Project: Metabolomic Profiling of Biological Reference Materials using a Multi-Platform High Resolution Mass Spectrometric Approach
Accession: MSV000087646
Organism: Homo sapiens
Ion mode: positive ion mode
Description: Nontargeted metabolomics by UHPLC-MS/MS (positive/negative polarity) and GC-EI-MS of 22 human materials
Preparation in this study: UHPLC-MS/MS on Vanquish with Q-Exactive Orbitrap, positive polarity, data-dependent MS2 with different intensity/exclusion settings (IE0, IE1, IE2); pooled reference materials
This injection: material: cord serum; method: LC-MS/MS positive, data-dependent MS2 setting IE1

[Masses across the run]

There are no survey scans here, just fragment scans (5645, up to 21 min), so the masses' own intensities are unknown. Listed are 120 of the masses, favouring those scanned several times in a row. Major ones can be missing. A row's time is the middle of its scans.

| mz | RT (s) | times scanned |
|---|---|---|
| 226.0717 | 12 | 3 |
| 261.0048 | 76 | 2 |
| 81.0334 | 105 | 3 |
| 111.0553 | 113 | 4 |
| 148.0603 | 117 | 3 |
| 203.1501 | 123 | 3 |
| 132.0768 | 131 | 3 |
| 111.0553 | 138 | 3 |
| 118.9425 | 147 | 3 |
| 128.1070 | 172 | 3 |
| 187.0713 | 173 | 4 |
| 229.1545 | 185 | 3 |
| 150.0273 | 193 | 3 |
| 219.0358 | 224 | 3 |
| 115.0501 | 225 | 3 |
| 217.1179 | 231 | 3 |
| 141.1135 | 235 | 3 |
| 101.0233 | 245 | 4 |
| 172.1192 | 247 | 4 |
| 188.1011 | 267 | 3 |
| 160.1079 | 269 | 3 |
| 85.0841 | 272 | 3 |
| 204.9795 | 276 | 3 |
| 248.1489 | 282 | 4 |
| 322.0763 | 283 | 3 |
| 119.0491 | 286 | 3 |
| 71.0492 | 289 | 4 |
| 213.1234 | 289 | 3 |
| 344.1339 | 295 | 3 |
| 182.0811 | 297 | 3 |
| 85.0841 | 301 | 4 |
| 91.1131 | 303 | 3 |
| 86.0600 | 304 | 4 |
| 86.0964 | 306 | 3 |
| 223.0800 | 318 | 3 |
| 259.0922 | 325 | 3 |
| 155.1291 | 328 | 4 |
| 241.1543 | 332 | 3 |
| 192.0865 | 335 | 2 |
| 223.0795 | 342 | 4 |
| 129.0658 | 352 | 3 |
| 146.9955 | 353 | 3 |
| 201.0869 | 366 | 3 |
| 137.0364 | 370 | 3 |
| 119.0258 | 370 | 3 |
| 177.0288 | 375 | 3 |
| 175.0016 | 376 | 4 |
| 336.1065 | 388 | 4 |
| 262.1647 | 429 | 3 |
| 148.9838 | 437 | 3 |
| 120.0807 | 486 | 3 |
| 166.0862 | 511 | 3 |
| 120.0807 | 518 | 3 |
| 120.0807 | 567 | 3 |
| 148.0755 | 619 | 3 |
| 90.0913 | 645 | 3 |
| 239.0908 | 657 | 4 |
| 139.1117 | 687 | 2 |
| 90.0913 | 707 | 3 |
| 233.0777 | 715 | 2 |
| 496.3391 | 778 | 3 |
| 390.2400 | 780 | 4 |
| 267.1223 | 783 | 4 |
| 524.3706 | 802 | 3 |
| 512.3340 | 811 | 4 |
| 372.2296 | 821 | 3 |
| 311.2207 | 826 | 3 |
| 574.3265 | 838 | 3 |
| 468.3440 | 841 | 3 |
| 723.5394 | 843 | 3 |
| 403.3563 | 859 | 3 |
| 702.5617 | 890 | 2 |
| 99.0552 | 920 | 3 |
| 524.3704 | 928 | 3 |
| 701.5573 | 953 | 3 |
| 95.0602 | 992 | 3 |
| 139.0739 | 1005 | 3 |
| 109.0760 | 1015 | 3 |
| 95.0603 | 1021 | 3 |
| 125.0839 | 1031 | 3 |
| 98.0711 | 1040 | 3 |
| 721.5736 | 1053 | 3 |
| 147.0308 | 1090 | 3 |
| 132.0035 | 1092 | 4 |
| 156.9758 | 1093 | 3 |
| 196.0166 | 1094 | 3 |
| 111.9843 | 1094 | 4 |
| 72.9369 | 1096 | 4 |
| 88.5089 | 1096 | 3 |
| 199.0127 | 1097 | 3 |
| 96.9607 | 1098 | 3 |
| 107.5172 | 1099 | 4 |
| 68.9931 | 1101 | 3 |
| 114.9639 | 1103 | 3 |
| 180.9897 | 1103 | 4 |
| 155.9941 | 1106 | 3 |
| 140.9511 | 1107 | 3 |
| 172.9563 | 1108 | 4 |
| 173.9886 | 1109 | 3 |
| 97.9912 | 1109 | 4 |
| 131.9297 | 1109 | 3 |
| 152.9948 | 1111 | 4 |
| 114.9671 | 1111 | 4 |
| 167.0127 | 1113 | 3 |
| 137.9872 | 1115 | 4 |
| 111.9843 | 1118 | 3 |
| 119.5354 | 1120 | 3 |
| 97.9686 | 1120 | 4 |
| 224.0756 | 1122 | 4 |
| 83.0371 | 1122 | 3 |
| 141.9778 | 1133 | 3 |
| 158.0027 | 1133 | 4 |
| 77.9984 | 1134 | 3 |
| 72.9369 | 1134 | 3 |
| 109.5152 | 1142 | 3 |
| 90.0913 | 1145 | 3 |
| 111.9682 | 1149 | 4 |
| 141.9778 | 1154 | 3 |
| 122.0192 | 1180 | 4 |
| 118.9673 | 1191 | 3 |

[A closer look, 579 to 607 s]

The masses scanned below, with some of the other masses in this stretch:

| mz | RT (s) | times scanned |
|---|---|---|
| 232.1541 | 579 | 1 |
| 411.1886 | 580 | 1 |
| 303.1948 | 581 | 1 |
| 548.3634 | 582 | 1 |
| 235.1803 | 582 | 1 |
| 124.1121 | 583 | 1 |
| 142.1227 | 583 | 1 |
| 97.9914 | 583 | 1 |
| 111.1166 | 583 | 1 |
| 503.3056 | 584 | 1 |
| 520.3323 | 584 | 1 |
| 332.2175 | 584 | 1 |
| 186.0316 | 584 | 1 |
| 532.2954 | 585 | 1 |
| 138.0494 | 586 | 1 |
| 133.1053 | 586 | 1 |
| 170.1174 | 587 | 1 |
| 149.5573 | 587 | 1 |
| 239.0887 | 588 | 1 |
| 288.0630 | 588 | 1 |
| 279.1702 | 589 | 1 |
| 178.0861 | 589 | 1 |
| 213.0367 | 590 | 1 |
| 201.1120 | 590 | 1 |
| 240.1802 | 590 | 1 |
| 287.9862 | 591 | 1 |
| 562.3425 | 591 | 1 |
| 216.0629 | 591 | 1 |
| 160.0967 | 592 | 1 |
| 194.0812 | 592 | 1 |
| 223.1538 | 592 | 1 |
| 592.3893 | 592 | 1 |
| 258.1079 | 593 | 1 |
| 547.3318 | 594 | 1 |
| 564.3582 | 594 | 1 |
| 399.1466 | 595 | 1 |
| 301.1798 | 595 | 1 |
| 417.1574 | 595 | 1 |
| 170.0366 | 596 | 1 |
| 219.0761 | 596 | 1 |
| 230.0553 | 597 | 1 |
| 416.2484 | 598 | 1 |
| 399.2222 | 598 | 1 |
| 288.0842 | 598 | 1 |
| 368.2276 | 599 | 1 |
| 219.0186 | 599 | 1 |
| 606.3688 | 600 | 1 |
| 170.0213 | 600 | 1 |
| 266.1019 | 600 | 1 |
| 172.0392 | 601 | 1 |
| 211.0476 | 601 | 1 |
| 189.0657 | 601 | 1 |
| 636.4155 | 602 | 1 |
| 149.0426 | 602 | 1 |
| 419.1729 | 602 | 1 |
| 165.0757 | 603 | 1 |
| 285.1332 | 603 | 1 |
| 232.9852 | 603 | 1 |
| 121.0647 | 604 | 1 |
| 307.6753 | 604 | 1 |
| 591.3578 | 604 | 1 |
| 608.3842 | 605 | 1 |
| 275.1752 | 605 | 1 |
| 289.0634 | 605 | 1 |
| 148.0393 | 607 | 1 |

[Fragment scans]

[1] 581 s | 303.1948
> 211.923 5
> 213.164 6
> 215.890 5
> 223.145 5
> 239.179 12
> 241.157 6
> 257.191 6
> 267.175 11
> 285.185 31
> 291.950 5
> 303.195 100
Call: Ion formula C19H27O3+; adduct and structure open.
Candidates for C19H26O3 [M+H]+, with the chance of each: 11-Ketotestosterone, CC12CCC(=O)C=C1CCC1C2C(=O)CC2(C)C(O)CCC12 (14%) | 4-Androsten-11beta-ol-3,17-dione, CC12CC(O)C3C(CCC4=CC(=O)CCC43C)C1CCC2=O (6%) | CCC12CCC3C4CCC(=O)C=C4CCC3C1C(O)CC2=O (4%) | other (76%)
Peak formulas, by exact mass: 213.164 C16H21+ | 239.179 C18H23+ | 267.175 C19H23O+ | 285.185 C19H25O2+ | 303.195 C19H27O3+ (precursor)

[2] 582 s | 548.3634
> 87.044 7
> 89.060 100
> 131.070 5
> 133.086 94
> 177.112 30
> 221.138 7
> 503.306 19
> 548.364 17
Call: Likely formula C24H50O12 ([M+NH4]+, ion C24H54NO12+).
Candidates for C24H50O12 [M+NH4]+, with the chance of each: CCOCCOCCOCCOCCOCCOCCOCCOCCOCCOCCOCCO (in silico) (13%) | other (87%)
Peak formulas, by exact mass: 87.044 C4H7O2+ | 89.060 C4H9O2+ | 131.070 C6H11O3+ | 133.086 C6H13O3+ | 177.112 C8H17O4+ | 221.138 C10H21O5+ | 503.306 C22H47O12+ | 548.364 C24H54NO12+ (precursor)

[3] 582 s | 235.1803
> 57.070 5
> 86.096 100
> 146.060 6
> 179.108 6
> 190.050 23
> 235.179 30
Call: Likely formula C14H22N2O ([M+H]+, ion C14H23N2O+).
Peak formulas, by exact mass: 57.070 C4H9+ | 86.096 C5H12N+ | 235.179 C14H23N2O+ (precursor)

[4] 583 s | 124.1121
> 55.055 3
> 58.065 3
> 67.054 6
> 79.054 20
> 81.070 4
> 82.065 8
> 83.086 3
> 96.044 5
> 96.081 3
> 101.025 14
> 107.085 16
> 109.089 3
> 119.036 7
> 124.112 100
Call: Ion formula C8H14N+; adduct and structure open.
Peak formulas, by exact mass: 55.055 C4H7+ | 58.065 C3H8N+ | 67.054 C5H7+ | 79.054 C6H7+ | 81.070 C6H9+ | 82.065 C5H8N+ | 83.086 C6H11+ | 96.081 C6H10N+ | 107.085 C8H11+ | 124.112 C8H14N+ (precursor)

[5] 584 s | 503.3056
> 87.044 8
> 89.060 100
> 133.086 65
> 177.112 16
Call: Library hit: undecaethylene glycol; C22H46O12; [M+H]+; OCCOCCOCCOCCOCCOCCOCCOCCOCCOCCOCCO. Isomers are not excluded.
Peak formulas, by exact mass: 87.044 C4H7O2+ | 89.060 C4H9O2+ from *CCOCCO | 133.086 C6H13O3+ from *CCOCCOCCO | 177.112 C8H17O4+ from *CCOCCOCCOCCO

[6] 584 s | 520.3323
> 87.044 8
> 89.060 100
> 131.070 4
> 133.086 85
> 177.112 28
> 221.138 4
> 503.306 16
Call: Elutes with scan 5, and the two masses fit one molecule, C22H46O12, as [M+H]+ there and [M+NH4]+ here. Putatively undecaethylene glycol (C22H46O12, [M+NH4]+): OCCOCCOCCOCCOCCOCCOCCOCCOCCOCCOCCO.
Peak formulas, by exact mass: 87.044 C4H7O2+ | 89.060 C4H9O2+ from *CCOCCO | 131.070 C6H11O3+ | 133.086 C6H13O3+ from *CCOCCOCCO | 177.112 C8H17O4+ from *CCOCCOCCOCCO | 221.138 C10H21O5+ from *CCOCCOCCOCCOCCO | 503.306 C22H47O12+

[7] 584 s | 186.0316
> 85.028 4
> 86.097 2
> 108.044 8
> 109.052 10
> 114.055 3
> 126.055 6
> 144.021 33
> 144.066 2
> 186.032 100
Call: Likely formula C8H8ClNO2 ([M+H]+, ion C8H9ClNO2+).
Candidates for C8H8ClNO2 [M+H]+, with the chance of each: N-(3-chloro-4-hydroxyphenyl)acetamide, CC(=O)Nc1ccc(O)c(Cl)c1 (41%) | other (59%)
Peak formulas, by exact mass: 85.028 C4H5O2+ | 108.044 C6H6NO+ | 109.052 C6H7NO+• | 114.055 C5H8NO2+ | 126.055 C6H8NO2+ | 144.021 C6H7ClNO+ | 186.032 C8H9ClNO2+ (precursor)

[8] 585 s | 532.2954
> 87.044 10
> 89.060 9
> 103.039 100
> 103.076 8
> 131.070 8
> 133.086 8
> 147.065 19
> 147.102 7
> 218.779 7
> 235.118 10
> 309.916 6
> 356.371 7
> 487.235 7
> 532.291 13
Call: Likely formula C22H42O13 ([M+NH4]+, ion C22H46NO13+). Class: Carboxylic acids and derivatives.
Candidates for C22H42O13 [M+NH4]+, with the chance of each: COC(=O)CCOCCOCCOCCOCCOCCOCCOCCOCCOCC(=O)O (21%) | O=CCOCCOCCOCCOCCOCCOCCOCCOCCOCCOCC(=O)O (18%) | COC(=O)COCCOCCOCCOCCOCCOCCOCCOCCOCC(=O)OC (6%) | CC(=O)OCCOCCOCCOCCOCCOCCOCCOCCOCCOCC(=O)O (6%) | other (49%)
Peak formulas, by exact mass: 87.044 C4H7O2+ | 89.060 C4H9O2+ | 103.039 C4H7O3+ | 103.076 C5H11O2+ | 131.070 C6H11O3+ | 133.086 C6H13O3+ | 147.065 C6H11O4+ | 147.102 C7H15O3+ | 235.118 C10H19O6+ | 532.291 C22H46NO13+ (precursor)

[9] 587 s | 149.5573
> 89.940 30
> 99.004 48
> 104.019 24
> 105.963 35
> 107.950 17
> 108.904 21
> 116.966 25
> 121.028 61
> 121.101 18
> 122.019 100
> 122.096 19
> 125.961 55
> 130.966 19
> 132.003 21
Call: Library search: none. Formula: undetermined.

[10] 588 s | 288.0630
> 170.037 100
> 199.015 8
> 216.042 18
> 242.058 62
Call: Likely formula C12H14ClNO5 ([M+H]+, ion C12H15ClNO5+). Class: Carboxylic acids and derivatives.
Candidates for C12H14ClNO5 [M+H]+, with the chance of each: CC(O)C(=O)NC(Cc1ccc(O)c(Cl)c1)C(=O)O (in silico) (23%) | other (77%)
Peak formulas, by exact mass: 170.037 C8H9ClNO+ | 199.015 C9H8ClO3+ | 216.042 C9H11ClNO3+ | 242.058 C11H13ClNO3+

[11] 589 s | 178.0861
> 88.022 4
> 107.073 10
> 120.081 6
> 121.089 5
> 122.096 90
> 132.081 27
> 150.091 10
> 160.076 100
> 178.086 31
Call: Likely formula C10H11NO2 ([M+H]+, ion C10H12NO2+).
Peak formulas, by exact mass: 120.081 C8H10N+ | 122.096 C8H12N+ | 132.081 C9H10N+ | 150.091 C9H12NO+ | 160.076 C10H10NO+ | 178.086 C10H12NO2+ (precursor)

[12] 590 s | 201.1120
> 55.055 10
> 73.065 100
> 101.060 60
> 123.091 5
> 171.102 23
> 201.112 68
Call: Ion formula C10H17O4+; adduct and structure open.
Peak formulas, by exact mass: 55.055 C4H7+ | 73.065 C4H9O+ | 101.060 C5H9O2+ | 171.102 C9H15O3+ | 201.112 C10H17O4+ (precursor)

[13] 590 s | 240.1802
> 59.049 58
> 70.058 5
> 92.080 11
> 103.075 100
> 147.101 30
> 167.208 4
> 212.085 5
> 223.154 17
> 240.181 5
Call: [M+NH4]+ of C10H22O5: Tetraglyme, COCCOCCOCCOCCOC.
Candidates for C10H22O5 [M+NH4]+, with the chance of each: Tetraglyme, COCCOCCOCCOCCOC (98%) | other (2%)
Peak formulas, by exact mass: 59.049 C3H7O+ | 103.075 C5H11O2+ from *CCOCCOC | 147.101 C7H15O3+ from *CCOCCOCCOC | 223.154 C10H23O5+ | 240.181 C10H26NO5+ (precursor)

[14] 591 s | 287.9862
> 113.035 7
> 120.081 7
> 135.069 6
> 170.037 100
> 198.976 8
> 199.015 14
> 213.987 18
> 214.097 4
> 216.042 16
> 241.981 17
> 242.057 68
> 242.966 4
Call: Ion formula C10H11BrNO4+; adduct and structure open. A better scan would help confirm this. Much of the strong signal is not assigned to this ion.

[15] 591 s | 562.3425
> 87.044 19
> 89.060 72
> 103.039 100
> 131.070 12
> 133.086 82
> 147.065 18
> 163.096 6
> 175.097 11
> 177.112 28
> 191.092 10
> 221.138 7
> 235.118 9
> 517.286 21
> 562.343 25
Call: Likely formula C24H48O13 ([M+NH4]+, ion C24H52NO13+).
Candidates for C24H48O13 [M+NH4]+, with the chance of each: CCOC(=O)COCCOCCOCCOCCOCCOCCOCCOCCOCCOCCO (in silico) (19%) | COC(=O)CCOCCOCCOCCOCCOCCOCCOCCOCCOCCOCCO (3%) | other (78%)
Peak formulas, by exact mass: 87.044 C4H7O2+ | 89.060 C4H9O2+ | 103.039 C4H7O3+ | 131.070 C6H11O3+ | 133.086 C6H13O3+ | 147.065 C6H11O4+ | 163.096 C7H15O4+ | 175.097 C8H15O4+ | 177.112 C8H17O4+ | 191.092 C8H15O5+ | 221.138 C10H21O5+ | 235.118 C10H19O6+ | 517.286 C22H45O13+ | 562.343 C24H52NO13+ (precursor)

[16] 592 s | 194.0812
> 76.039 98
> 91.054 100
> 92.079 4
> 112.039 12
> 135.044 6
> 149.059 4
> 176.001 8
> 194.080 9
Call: [M+H]+ of C10H11NO3: Phenylacetylglycine, O=C(O)CNC(=O)Cc1ccccc1.
Candidates for C10H11NO3 [M+H]+, with the chance of each: Phenylacetylglycine, O=C(O)CNC(=O)Cc1ccccc1 (91%) | other (9%)
Peak formulas, by exact mass: 76.039 C2H6NO2+ | 91.054 C7H7+ benzyl/tropylium | 112.039 C5H6NO2+ | 135.044 C8H7O2+ | 149.059 C9H9O2+ | 194.080 C10H12NO3+ (precursor)

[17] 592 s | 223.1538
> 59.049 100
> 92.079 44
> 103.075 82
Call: Comes out with scan 13, and together they fit one molecule, C10H22O5, as [M+NH4]+ there and [M+H]+ here. Likely Tetraglyme, COCCOCCOCCOCCOC (C10H22O5, [M+H]+). Class: Organooxygen compounds.
Candidates for C10H22O5 [M+H]+, with the chance of each: Tetraglyme, COCCOCCOCCOCCOC (82%) | other (18%)
Peak formulas, by exact mass: 59.049 C3H7O+ | 103.075 C5H11O2+ from *CCOCCOC

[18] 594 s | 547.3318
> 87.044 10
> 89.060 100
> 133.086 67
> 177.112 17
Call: Likely dodecaethylene glycol, OCCOCCOCCOCCOCCOCCOCCOCCOCCOCCOCCOCCO (C24H50O13, [M+H]+).
Candidates for C24H50O13 [M+H]+, with the chance of each: dodecaethylene glycol, OCCOCCOCCOCCOCCOCCOCCOCCOCCOCCOCCOCCO (84%) | other (16%)
Peak formulas, by exact mass: 87.044 C4H7O2+ | 89.060 C4H9O2+ from *CCOCCO | 133.086 C6H13O3+ from *CCOCCOCCO | 177.112 C8H17O4+ from *CCOCCOCCOCCO

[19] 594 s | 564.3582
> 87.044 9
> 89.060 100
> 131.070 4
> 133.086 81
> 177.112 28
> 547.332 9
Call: Appears at about the same time as scan 18, and together they fit one molecule, C24H50O13, as [M+H]+ there and [M+NH4]+ here. Level 2: dodecaethylene glycol | C24H50O13 | [M+NH4]+ | OCCOCCOCCOCCOCCOCCOCCOCCOCCOCCOCCOCCO Regioisomers cannot be ruled out by MS2.
Peak formulas, by exact mass: 87.044 C4H7O2+ | 89.060 C4H9O2+ from *CCOCCO | 131.070 C6H11O3+ | 133.086 C6H13O3+ from *CCOCCOCCO | 177.112 C8H17O4+ from *CCOCCOCCOCCO | 547.332 C24H51O13+

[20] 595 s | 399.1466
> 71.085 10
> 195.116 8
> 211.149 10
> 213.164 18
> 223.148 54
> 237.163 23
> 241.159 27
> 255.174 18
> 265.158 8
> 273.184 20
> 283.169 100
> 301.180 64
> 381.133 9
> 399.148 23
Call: Best ion formula, uncertain: C19H27O7S+.
Peak formulas, by exact mass: 71.085 C5H11+ | 195.116 C15H15+ | 213.164 C16H21+ | 223.148 C17H19+ | 237.163 C18H21+ | 241.159 C17H21O+ | 255.174 C18H23O+ | 273.184 C18H25O2+ | 301.180 C19H25O3+ | 399.148 C19H27O7S+ (precursor)

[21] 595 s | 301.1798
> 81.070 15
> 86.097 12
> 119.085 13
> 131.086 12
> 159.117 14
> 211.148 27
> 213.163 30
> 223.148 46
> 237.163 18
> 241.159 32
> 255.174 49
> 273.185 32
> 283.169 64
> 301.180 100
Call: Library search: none. Formula: undetermined. Neutral losses: H2O to 283.169, CO to 273.185, CH2O2 to 255.174, C2H4O2 to 241.159. Small ions: 159.117 C12H15+, 131.086 C10H11+, 119.085 C9H11+, 86.097 C5H12N+, 81.070 C6H9+.

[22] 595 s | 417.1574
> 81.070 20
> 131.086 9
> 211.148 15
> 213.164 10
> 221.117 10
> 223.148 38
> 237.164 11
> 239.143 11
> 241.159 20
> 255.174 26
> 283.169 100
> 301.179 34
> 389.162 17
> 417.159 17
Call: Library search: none. Ranked ion formulas (unconfirmed): C22H26ClN2O4+, score 0.28; C21H26N2O5P+, score 0.13. Neutral losses: CO to 389.162. Small ions: 131.086 C10H11+, 81.070 C6H9+.

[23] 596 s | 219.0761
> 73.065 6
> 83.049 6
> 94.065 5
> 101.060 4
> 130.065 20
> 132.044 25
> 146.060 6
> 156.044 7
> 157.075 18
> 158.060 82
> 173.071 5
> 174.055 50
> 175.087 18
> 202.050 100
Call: Likely formula C11H10N2O3 ([M+H]+, ion C11H11N2O3+).
Candidates for C11H10N2O3 [M+H]+, with the chance of each: 2-amino-3-(2-oxoindol-3-yl)propanoic acid, NC(CC1=c2ccccc2=NC1=O)C(=O)O (15%) | 2-amino-2-(4-oxo-1H-quinolin-3-yl)acetic acid, NC(C(=O)O)c1c[nH]c2ccccc2c1=O (5%) | 2-amino-3-(1H-indol-3-yl)-3-oxopropanoic acid, NC(C(=O)O)C(=O)c1c[nH]c2ccccc12 (4%) | other (76%)
Peak formulas, by exact mass: 83.049 C5H7O+ | 94.065 C6H8N+ | 130.065 C9H8N+ | 132.044 C8H6NO+ | 146.060 C9H8NO+ | 156.044 C10H6NO+ | 157.075 C10H9N2+ | 158.060 C10H8NO+ | 173.071 C10H9N2O+ | 174.055 C10H8NO2+ | 175.087 C10H11N2O+ | 202.050 C11H8NO3+

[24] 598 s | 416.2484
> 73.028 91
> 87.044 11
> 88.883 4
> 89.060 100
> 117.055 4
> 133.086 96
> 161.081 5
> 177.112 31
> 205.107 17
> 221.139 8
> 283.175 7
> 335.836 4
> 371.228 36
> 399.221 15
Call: Likely formula C17H34O10 ([M+NH4]+, ion C17H38NO10+).
Candidates for C17H34O10 [M+NH4]+, with the chance of each: O=COCCOCCOCCOCCOCCOCCOCCOCCO (in silico) (21%) | other (79%)
Peak formulas, by exact mass: 73.028 C3H5O2+ | 87.044 C4H7O2+ | 89.060 C4H9O2+ | 117.055 C5H9O3+ | 133.086 C6H13O3+ | 161.081 C7H13O4+ | 177.112 C8H17O4+ | 205.107 C9H17O5+ | 221.139 C10H21O5+ | 283.175 C12H27O7+ | 371.228 C16H35O9+ | 399.221 C17H35O10+

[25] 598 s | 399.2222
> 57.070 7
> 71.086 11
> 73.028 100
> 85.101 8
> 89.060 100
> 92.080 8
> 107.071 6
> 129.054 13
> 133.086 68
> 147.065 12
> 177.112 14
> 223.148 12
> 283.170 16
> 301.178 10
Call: Appears at about the same time as scan 24, and the two masses fit one molecule, C17H34O10, as [M+NH4]+ there and [M+H]+ here. So this ion is probably C17H35O10+.
Candidates for C17H34O10 [M+H]+, with the chance of each: O=COCCOCCOCCOCCOCCOCCOCCOCCO (in silico) (17%) | O=C(O)CCOCCOCCOCCOCCOCCOCCOCCO (15%) | other (68%)
Peak formulas, by exact mass: 57.070 C4H9+ | 71.086 C5H11+ | 73.028 C3H5O2+ | 85.101 C6H13+ | 89.060 C4H9O2+ | 107.071 C4H11O3+ | 129.054 C6H9O3+ | 133.086 C6H13O3+ | 147.065 C6H11O4+ | 177.112 C8H17O4+

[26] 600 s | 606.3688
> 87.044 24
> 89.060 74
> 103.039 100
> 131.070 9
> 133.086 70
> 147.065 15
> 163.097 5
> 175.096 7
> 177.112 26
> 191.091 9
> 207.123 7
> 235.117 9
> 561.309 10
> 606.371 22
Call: Likely formula C26H52O14 ([M+NH4]+, ion C26H56NO14+).
Candidates for C26H52O14 [M+NH4]+, with the chance of each: CCOC(=O)COCCOCCOCCOCCOCCOCCOCCOCCOCCOCCOCCO (in silico) (11%) | COC(=O)CCOCCOCCOCCOCCOCCOCCOCCOCCOCCOCCOCCO (6%) | other (83%)
Peak formulas, by exact mass: 87.044 C4H7O2+ | 89.060 C4H9O2+ | 103.039 C4H7O3+ | 131.070 C6H11O3+ | 133.086 C6H13O3+ | 147.065 C6H11O4+ | 163.097 C7H15O4+ | 175.096 C8H15O4+ | 177.112 C8H17O4+ | 191.091 C8H15O5+ | 207.123 C9H19O5+ | 235.117 C10H19O6+ | 606.371 C26H56NO14+ (precursor)

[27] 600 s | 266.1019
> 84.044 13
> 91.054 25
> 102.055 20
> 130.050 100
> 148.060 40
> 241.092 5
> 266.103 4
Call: C13H15NO5, seen as [M+H]+. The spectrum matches N-Phenylacetylglutamic acid, O=C(O)CCC(NC(=O)Cc1ccccc1)C(=O)O (MSI level 2).
Peak formulas, by exact mass: 84.044 C4H6NO+ | 91.054 C7H7+ benzyl/tropylium | 102.055 C4H8NO2+ | 130.050 C5H8NO3+ | 148.060 C5H10NO4+ from *NC(CCC(=O)O)C(=O)O | 266.103 C13H16NO5+ (precursor)

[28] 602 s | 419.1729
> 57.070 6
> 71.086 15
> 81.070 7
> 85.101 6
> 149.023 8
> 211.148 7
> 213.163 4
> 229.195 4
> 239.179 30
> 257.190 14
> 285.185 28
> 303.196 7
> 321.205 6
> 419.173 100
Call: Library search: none. Ranked ion formulas (unconfirmed): C21H28N2O5P+, score 0.53. The first would be C21H27N2O5P as [M+H]+. If C21H28N2O5P+: assigned product ions: 285.185 C19H25O2+, 257.190 C18H25O+, 239.179 C18H23+, 229.195 C17H25+, 213.163 C16H21+, 211.148 C16H19+, 85.101 C6H13+, 81.070 C6H9+, 71.086 C5H11+, 57.070 C4H9+.

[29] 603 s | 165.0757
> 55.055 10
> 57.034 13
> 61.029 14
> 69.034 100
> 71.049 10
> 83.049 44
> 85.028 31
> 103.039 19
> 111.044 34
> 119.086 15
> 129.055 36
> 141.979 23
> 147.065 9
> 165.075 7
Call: Ion formula C6H13O5+; adduct and structure open.
Peak formulas, by exact mass: 55.055 C4H7+ | 57.034 C3H5O+ | 61.029 C2H5O2+ | 69.034 C4H5O+ | 71.049 C4H7O+ | 83.049 C5H7O+ | 85.028 C4H5O2+ | 103.039 C4H7O3+ | 111.044 C6H7O2+ | 129.055 C6H9O3+ | 147.065 C6H11O4+ | 165.075 C6H13O5+ (precursor)

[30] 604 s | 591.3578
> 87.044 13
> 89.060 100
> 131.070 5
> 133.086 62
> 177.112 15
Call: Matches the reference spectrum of HO-PEG13-OH. Formula C26H54O14, ion [M+H]+, structure OCCOCCOCCOCCOCCOCCOCCOCCOCCOCCOCCOCCOCCO.
Peak formulas, by exact mass: 87.044 C4H7O2+ | 89.060 C4H9O2+ from *CCOCCO | 131.070 C6H11O3+ | 133.086 C6H13O3+ from *CCOCCOCCO | 177.112 C8H17O4+ from *CCOCCOCCOCCO

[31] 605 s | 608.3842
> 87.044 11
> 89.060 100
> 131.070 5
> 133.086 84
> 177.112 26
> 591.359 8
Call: Elutes with scan 30, and the two masses fit one molecule, C26H54O14, as [M+H]+ there and [M+NH4]+ here. Formula C26H54O14, ion [M+NH4]+. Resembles HO-PEG13-OH (OCCOCCOCCOCCOCCOCCOCCOCCOCCOCCOCCOCCOCCO) but not peak for peak; possibly an isomer.
Peak formulas, by exact mass: 87.044 C4H7O2+ | 89.060 C4H9O2+ | 133.086 C6H13O3+ | 177.112 C8H17O4+

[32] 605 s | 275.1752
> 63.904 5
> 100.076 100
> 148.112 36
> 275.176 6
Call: Likely formula C16H22N2O2 ([M+H]+, ion C16H23N2O2+).
Peak formulas, by exact mass: 100.076 C5H10NO+ | 148.112 C10H14N+ | 275.176 C16H23N2O2+ (precursor)

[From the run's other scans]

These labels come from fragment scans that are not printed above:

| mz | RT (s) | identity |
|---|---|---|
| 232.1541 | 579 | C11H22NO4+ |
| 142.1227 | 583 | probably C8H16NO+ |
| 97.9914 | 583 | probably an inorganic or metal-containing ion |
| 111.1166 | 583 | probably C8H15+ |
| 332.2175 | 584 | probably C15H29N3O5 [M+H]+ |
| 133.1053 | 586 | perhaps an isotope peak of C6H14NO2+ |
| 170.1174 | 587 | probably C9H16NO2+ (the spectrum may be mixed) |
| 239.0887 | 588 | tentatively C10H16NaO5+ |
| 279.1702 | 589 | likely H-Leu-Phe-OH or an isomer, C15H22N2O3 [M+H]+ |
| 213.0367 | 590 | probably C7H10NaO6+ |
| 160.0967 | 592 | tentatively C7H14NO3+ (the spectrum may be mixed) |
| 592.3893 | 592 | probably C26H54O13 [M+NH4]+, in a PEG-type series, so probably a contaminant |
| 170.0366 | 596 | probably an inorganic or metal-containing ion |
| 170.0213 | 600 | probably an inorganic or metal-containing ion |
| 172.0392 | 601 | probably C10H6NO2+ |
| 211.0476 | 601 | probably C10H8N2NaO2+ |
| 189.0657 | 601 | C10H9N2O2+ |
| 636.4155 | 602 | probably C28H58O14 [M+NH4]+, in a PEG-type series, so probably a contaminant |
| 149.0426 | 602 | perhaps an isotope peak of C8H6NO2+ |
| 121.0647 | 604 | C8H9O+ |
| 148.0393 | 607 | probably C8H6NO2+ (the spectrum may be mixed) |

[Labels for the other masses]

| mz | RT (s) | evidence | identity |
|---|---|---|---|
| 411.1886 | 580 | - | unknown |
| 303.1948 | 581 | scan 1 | C19H27O3+ |
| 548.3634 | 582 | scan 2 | probably C24H50O12 [M+NH4]+, in a PEG-type series, so probably a contaminant |
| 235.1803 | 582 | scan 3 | probably C14H22N2O [M+H]+ |
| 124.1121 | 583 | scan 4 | C8H14N+ |
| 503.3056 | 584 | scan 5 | putatively undecaethylene glycol, C22H46O12 [M+H]+, usually a lab contaminant |
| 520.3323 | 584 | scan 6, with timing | probably [M+NH4]+ of the molecule that gives 503.3056 (putatively undecaethylene glycol), usually a lab contaminant |
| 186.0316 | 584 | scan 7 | probably C8H8ClNO2 [M+H]+ |
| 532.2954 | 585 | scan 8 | probably C22H42O13 [M+NH4]+ |
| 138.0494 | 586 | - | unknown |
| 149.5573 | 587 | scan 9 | unknown |
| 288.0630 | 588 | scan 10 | probably C12H14ClNO5 [M+H]+ |
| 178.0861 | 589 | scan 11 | probably C10H11NO2 [M+H]+ |
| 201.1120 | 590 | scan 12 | C10H17O4+ |
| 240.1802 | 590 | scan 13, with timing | probably [M+NH4]+ of the molecule that gives 223.1538 (likely Tetraglyme), usually a lab contaminant |
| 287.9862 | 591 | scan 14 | probably C10H11BrNO4+ (the spectrum may be mixed) |
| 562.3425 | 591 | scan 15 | probably C24H48O13 [M+NH4]+ |
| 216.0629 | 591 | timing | probably [M+Na]+ of the molecule that gives 194.0812 (Phenylacetylglycine) |
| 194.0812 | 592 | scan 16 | Phenylacetylglycine, C10H11NO3 [M+H]+ |
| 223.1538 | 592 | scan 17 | likely Tetraglyme, C10H22O5 [M+H]+, usually a lab contaminant |
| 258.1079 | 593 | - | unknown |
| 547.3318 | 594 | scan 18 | likely dodecaethylene glycol, C24H50O13 [M+H]+, usually a lab contaminant |
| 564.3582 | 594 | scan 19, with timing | probably [M+NH4]+ of the molecule that gives 547.3318 (likely dodecaethylene glycol), usually a lab contaminant |
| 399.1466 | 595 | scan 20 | tentatively C19H27O7S+ |
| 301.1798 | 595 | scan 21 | unknown |
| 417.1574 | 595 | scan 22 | unknown |
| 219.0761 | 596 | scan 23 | probably C11H10N2O3 [M+H]+ |
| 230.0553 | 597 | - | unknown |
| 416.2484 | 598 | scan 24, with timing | probably [M+NH4]+ of the molecule that gives 399.2222 (C17H34O10) |
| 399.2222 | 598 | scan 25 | probably C17H34O10 [M+H]+ |
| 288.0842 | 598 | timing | probably [M+Na]+ of the molecule that gives 266.1019 (putatively N-Phenylacetylglutamic acid) |
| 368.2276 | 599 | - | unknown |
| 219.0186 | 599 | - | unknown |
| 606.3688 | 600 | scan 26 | probably C26H52O14 [M+NH4]+ |
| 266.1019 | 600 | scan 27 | putatively N-Phenylacetylglutamic acid, C13H15NO5 [M+H]+ |
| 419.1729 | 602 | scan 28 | unknown |
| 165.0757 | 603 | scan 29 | C6H13O5+ |
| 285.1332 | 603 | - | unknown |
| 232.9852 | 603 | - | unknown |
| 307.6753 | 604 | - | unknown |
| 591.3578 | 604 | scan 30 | putatively HO-PEG13-OH, C26H54O14 [M+H]+, usually a lab contaminant |
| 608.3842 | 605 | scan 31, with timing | probably [M+NH4]+ of the molecule that gives 591.3578 (putatively HO-PEG13-OH), usually a lab contaminant |
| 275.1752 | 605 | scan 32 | probably C16H22N2O2 [M+H]+ |
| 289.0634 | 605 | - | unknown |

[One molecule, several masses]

- At 584 s, 2 masses probably come from one molecule, putatively undecaethylene glycol (C22H46O12), usually a lab contaminant: 503.3056 [M+H]+ and 520.3323 [M+NH4]+.
- At 592 s, 2 masses probably come from one molecule, Phenylacetylglycine (C10H11NO3): 194.0812 [M+H]+ and 216.0629 [M+Na]+.
- At 592 s, 2 masses probably come from one molecule, likely Tetraglyme (C10H22O5), usually a lab contaminant: 223.1538 [M+H]+ and 240.1802 [M+NH4]+.
- At 594 s, 2 masses probably come from one molecule, likely dodecaethylene glycol (C24H50O13), usually a lab contaminant: 547.3318 [M+H]+ and 564.3582 [M+NH4]+.
- At 598 s, 2 masses probably come from one molecule, C17H34O10: 399.2222 [M+H]+ and 416.2484 [M+NH4]+.
- At 600 s, 2 masses probably come from one molecule, putatively N-Phenylacetylglutamic acid (C13H15NO5): 266.1019 [M+H]+ and 288.0842 [M+Na]+.
- At 604 s, 2 masses probably come from one molecule, putatively HO-PEG13-OH (C26H54O14), usually a lab contaminant: 591.3578 [M+H]+ and 608.3842 [M+NH4]+.